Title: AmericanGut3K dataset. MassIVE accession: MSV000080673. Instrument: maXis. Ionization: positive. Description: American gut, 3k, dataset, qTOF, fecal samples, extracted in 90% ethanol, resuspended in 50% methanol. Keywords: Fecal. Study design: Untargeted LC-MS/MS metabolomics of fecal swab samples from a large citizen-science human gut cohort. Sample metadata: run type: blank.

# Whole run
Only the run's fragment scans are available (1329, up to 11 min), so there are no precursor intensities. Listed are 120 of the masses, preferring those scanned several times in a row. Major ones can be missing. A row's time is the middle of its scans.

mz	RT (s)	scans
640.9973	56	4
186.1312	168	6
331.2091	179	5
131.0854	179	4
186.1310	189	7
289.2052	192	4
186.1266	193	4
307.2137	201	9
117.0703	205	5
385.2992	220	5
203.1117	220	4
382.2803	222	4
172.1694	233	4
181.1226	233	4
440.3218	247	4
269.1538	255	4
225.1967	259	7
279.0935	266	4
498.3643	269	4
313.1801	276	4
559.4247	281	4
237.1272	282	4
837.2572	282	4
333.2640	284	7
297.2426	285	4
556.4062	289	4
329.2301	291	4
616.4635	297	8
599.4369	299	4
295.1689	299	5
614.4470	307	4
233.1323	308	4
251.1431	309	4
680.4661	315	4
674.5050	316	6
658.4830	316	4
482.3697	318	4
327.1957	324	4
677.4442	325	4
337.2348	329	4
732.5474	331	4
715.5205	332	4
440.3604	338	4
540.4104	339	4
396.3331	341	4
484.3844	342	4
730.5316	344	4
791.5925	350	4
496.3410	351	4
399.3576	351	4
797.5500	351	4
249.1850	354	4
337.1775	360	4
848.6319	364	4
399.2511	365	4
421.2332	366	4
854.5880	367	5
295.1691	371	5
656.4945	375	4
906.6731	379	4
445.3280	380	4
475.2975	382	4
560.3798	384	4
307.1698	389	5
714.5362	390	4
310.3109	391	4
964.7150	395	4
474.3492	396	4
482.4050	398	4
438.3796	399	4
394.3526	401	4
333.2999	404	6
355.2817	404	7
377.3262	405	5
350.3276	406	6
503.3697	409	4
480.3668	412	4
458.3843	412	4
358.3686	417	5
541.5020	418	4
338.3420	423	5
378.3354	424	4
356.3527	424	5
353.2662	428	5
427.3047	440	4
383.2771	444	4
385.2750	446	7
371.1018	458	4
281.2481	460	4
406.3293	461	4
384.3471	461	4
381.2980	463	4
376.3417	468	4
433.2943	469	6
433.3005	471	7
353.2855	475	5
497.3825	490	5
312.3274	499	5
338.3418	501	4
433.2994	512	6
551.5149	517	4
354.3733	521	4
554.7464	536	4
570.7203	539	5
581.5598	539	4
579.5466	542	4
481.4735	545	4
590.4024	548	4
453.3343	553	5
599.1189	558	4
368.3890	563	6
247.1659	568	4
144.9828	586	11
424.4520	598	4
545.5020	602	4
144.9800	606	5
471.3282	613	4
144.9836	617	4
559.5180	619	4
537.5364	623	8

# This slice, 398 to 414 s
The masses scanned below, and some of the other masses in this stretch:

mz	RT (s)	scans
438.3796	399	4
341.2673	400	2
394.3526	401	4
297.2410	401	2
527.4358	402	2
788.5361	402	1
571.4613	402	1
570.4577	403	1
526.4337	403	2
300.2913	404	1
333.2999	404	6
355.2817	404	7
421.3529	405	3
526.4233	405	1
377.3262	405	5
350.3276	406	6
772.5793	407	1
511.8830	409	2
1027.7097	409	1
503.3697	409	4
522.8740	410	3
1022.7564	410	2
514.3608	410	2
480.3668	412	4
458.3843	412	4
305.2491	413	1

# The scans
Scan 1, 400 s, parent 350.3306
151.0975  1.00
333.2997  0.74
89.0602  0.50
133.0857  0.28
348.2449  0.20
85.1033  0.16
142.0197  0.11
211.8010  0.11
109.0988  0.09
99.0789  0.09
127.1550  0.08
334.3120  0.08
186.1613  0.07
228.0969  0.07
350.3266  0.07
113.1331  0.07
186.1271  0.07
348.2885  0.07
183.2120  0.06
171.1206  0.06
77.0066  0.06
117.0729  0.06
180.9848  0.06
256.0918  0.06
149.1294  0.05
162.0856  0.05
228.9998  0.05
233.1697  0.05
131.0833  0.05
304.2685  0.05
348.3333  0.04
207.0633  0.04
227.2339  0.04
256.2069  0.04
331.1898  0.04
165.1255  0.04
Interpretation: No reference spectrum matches. No formula scored well. Small ions: 113.1331 C8H17+, 89.0602 C4H9O2+.

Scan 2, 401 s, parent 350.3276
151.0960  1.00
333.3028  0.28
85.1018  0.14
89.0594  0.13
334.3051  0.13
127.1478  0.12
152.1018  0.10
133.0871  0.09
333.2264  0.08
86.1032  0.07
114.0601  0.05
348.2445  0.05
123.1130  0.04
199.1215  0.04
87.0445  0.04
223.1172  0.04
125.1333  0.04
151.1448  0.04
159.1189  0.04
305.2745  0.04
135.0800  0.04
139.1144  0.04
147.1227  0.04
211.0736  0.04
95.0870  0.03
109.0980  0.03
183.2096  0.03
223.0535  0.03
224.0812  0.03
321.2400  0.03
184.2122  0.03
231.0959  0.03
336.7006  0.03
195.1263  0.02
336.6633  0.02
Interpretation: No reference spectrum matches. No formula scored well. Small ions: 127.1478 C9H19+, 89.0594 C4H9O2+, 85.1018 C6H13+.

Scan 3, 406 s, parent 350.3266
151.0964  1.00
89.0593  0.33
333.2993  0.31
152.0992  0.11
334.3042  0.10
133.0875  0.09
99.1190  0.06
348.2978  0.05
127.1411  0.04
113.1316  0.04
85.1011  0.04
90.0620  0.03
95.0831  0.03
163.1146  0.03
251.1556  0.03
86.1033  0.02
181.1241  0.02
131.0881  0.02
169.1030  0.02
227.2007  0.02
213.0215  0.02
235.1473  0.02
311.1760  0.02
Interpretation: C19H44NO4+; most likely C19H40O4 as [M+NH4]+. No structure assigned. (p = 0.94). Class: Organooxygen compounds.
Annotated peaks: 333.2993: C19H41O4+ (loss of NH3); 151.0964: C6H15O4+ (loss of C13H29N)
Possible structures for C19H40O4 [M+NH4]+ (probability): 2-[2-(2-tridecoxyethoxy)ethoxy]ethanol, CCCCCCCCCCCCCOCCOCCOCCO, p=50%; something else, p=50%

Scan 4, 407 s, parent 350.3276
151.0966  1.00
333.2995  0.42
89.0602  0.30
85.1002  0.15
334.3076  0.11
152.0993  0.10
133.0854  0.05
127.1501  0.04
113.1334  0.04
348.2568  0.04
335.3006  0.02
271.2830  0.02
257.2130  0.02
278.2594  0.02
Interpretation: C19H44NO4+; most likely C19H40O4 as [M+NH4]+. No structure assigned. (p = 0.95). Class: Organooxygen compounds.
Annotated peaks: 333.2995: C19H41O4+ (loss of NH3); 151.0966: C6H15O4+ (loss of C13H29N); 85.1002: C6H13+
Possible structures for C19H40O4 [M+NH4]+ (probability): 2-[2-(2-tridecoxyethoxy)ethoxy]ethanol, CCCCCCCCCCCCCOCCOCCOCCO, p=50%; something else, p=50%

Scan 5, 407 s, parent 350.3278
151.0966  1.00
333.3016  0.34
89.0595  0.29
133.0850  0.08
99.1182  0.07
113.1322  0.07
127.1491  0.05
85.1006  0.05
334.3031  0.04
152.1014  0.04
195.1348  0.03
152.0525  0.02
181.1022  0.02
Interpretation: C19H44NO4+; most likely C19H40O4 as [M+NH4]+. No structure assigned. A better scan would help confirm this. (p = 0.72).
Annotated peaks: 151.0966: C6H15O4+ (loss of C13H29N); 113.1322: C8H17+; 85.1006: C6H13+
Possible structures for C19H40O4 [M+NH4]+ (probability): 2-[2-(2-tridecoxyethoxy)ethoxy]ethanol, CCCCCCCCCCCCCOCCOCCOCCO, p=39%; something else, p=61%

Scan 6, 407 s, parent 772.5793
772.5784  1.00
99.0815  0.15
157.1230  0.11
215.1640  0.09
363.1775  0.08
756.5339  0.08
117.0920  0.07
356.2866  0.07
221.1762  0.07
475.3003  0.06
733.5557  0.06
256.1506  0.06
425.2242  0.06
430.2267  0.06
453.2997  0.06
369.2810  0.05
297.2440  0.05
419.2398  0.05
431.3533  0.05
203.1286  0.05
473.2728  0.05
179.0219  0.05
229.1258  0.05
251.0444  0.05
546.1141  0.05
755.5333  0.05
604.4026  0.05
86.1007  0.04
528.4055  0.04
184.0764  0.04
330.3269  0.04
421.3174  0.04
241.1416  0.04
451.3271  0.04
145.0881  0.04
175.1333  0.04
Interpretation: Tentative composition C39H82NO13+. Another ion of the same compound would help confirm this.

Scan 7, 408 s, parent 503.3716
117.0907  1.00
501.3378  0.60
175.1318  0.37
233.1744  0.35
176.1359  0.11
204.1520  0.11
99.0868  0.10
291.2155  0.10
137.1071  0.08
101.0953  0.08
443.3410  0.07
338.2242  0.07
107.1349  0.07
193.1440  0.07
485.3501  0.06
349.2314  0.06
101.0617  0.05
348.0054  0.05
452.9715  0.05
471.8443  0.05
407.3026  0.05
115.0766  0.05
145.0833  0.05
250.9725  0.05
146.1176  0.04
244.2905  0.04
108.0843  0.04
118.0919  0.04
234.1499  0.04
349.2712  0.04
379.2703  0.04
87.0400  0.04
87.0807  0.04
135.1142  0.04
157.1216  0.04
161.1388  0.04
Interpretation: Tentative composition C31H51O5+. A better scan would help confirm this. (p = 0.83).
Annotated peaks: 349.2712: C22H37O3+ (loss of C9H14O2); 291.2155: C15H31O5+; 233.1744: C12H25O4+; 193.1440: C9H21O4+; 175.1318: C9H19O3+; 117.0907: C6H13O2+; 101.0953: C6H13O+

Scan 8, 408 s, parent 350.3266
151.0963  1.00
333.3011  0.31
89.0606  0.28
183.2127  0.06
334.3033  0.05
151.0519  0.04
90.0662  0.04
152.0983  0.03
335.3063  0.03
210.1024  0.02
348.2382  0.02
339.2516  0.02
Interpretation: C19H44NO4+; most likely C19H40O4 as [M+NH4]+. No structure assigned. A better scan would help confirm this. (p = 0.72).
Annotated peaks: 333.3011: C19H41O4+ (loss of NH3); 151.0963: C6H15O4+ (loss of C13H29N)
Possible structures for C19H40O4 [M+NH4]+ (probability): 2-[2-(2-tridecoxyethoxy)ethoxy]ethanol, CCCCCCCCCCCCCOCCOCCOCCO, p=39%; something else, p=61%

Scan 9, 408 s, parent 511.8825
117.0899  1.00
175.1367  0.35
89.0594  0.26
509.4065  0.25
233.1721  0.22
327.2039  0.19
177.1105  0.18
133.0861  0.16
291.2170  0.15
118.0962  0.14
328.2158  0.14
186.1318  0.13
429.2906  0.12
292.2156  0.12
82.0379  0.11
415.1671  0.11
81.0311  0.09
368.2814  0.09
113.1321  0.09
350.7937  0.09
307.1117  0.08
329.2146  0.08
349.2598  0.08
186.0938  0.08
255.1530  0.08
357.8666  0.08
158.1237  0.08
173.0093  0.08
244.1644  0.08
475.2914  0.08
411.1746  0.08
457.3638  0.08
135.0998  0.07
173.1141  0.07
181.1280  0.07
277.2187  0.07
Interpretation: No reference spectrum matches. No formula scored well. Small ions: 133.0861 C6H13O3+, 113.1321 C8H17+, 89.0594 C4H9O2+.

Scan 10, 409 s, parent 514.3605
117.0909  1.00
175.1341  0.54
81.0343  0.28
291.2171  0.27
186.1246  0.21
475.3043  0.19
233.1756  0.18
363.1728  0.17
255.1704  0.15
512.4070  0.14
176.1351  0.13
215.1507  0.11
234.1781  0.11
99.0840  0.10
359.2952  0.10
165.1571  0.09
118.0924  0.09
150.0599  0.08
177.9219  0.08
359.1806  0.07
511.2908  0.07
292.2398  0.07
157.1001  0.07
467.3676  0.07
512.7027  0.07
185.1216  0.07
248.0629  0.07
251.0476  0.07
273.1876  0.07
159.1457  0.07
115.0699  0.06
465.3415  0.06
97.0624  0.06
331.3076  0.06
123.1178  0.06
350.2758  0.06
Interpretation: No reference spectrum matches. No formula scored well. Small ions: 157.1001 C12H13+, 81.0343 C5H5O+.

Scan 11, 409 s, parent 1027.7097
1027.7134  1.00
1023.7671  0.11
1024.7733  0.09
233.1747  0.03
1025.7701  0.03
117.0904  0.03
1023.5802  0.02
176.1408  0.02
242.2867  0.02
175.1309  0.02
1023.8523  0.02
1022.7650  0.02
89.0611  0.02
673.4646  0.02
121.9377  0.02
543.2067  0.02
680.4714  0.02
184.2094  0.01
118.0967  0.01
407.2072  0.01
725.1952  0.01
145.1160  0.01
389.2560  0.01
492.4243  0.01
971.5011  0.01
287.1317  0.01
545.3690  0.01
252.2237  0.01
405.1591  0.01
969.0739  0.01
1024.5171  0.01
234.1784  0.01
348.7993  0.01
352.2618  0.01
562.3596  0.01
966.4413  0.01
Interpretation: Tentative composition C51H104NaO18+. Another ion of the same compound would help confirm this.

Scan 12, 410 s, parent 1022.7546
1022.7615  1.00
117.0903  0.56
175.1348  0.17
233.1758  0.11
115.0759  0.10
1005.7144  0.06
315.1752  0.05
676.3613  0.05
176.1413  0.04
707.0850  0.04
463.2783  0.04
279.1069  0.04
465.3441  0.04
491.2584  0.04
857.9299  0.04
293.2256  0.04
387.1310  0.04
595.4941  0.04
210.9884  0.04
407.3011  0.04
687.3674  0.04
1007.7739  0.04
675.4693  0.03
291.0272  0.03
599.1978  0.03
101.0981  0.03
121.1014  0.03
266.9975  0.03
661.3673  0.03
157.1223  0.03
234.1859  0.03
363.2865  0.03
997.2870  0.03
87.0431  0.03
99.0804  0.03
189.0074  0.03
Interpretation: Tentative composition C51H108NO18+. A better scan would help confirm this. (p = 0.78).
Annotated peaks: 1022.7615: C51H108NO18+ precursor; 407.3011: C21H43O7+; 363.2865: C23H39O3+; 315.1752: C23H23O+; 293.2256: C22H29+; 279.1069: C11H19O8+; 266.9975: C7H7O11+; 234.1859: C15H24NO+; 233.1758: C15H23NO+•; 175.1348: C12H17N+•; 157.1223: C9H17O2+; 121.1014: C9H13+; 117.0903: C6H13O2+; 115.0759: C6H11O2+; 99.0804: C6H11O+; 87.0431: C4H7O2+

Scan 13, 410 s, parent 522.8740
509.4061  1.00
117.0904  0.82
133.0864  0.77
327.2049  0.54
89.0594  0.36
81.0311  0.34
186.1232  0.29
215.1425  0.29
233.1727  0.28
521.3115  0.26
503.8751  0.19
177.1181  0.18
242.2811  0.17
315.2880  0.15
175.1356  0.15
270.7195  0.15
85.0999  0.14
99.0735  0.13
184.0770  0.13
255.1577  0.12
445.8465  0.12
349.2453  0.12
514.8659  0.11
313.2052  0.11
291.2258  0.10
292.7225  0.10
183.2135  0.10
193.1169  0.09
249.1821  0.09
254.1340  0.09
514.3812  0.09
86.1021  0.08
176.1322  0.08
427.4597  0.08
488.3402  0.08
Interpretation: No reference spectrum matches. No formula scored well. Small ions: 133.0864 C6H13O3+, 89.0594 C4H9O2+.

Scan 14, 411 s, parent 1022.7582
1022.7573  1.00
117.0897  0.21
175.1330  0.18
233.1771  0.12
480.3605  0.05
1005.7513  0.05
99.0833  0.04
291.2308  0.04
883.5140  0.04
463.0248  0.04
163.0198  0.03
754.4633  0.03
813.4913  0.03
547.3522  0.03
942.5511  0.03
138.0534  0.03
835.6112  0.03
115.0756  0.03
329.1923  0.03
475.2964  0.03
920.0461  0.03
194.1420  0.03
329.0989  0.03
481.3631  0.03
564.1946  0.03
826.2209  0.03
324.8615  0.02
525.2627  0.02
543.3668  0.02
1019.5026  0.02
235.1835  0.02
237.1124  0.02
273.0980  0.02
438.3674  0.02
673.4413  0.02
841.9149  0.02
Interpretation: Tentative composition C51H108NO18+. A better scan would help confirm this.

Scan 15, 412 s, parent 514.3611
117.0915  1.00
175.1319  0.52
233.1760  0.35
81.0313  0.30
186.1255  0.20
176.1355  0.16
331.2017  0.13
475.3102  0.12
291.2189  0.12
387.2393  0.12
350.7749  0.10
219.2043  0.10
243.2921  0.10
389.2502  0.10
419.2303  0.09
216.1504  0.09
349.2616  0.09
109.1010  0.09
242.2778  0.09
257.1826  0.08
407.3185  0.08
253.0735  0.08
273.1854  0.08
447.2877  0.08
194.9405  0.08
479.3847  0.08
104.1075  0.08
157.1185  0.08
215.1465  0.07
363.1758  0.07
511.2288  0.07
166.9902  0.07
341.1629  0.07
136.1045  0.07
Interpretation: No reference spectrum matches. No formula scored well. Small ions: 117.0915 C6H13O2+, 109.1010 C8H13+, 104.1075 C5H14NO+.

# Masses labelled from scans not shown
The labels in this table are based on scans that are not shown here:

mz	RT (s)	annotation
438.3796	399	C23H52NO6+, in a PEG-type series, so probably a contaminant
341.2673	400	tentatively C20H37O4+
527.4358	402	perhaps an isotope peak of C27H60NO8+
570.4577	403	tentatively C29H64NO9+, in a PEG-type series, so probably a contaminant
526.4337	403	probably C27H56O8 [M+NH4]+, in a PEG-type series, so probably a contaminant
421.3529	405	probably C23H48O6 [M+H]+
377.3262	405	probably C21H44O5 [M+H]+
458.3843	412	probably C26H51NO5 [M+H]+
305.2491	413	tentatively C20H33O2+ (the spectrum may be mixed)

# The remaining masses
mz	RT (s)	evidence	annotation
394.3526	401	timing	probably [M+NH4]+ of the molecule that gives 377.3262 (C21H44O5)
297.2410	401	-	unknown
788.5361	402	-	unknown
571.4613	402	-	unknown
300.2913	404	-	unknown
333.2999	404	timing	probably [M+H]+ of the molecule that gives 350.3276 (C19H40O4), in a PEG-type series, so probably a contaminant
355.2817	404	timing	probably [M+Na]+ of the molecule that gives 350.3276 (C19H40O4), in a PEG-type series, so probably a contaminant
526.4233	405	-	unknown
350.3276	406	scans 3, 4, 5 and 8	probably C19H40O4 [M+NH4]+, in a PEG-type series, so probably a contaminant
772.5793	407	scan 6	tentatively C39H82NO13+
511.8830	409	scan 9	unknown
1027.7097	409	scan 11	tentatively C51H104NaO18+
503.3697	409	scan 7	tentatively C31H51O5+
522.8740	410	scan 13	unknown
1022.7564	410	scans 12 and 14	tentatively C51H108NO18+
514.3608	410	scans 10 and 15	unknown
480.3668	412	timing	probably [M+Na]+ of the molecule that gives 458.3843 (C26H51NO5)

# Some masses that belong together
- At 405 s, 2 masses probably come from one molecule, C21H44O5: 377.3262 [M+H]+ and 394.3526 [M+NH4]+.
- At 406 s, 3 masses probably come from one molecule, C19H40O4, in a PEG-type series, so probably a contaminant: 350.3276 [M+NH4]+, 333.2999 [M+H]+ and 355.2817 [M+Na]+.
- At 412 s, 2 masses probably come from one molecule, C26H51NO5: 458.3843 [M+H]+ and 480.3668 [M+Na]+.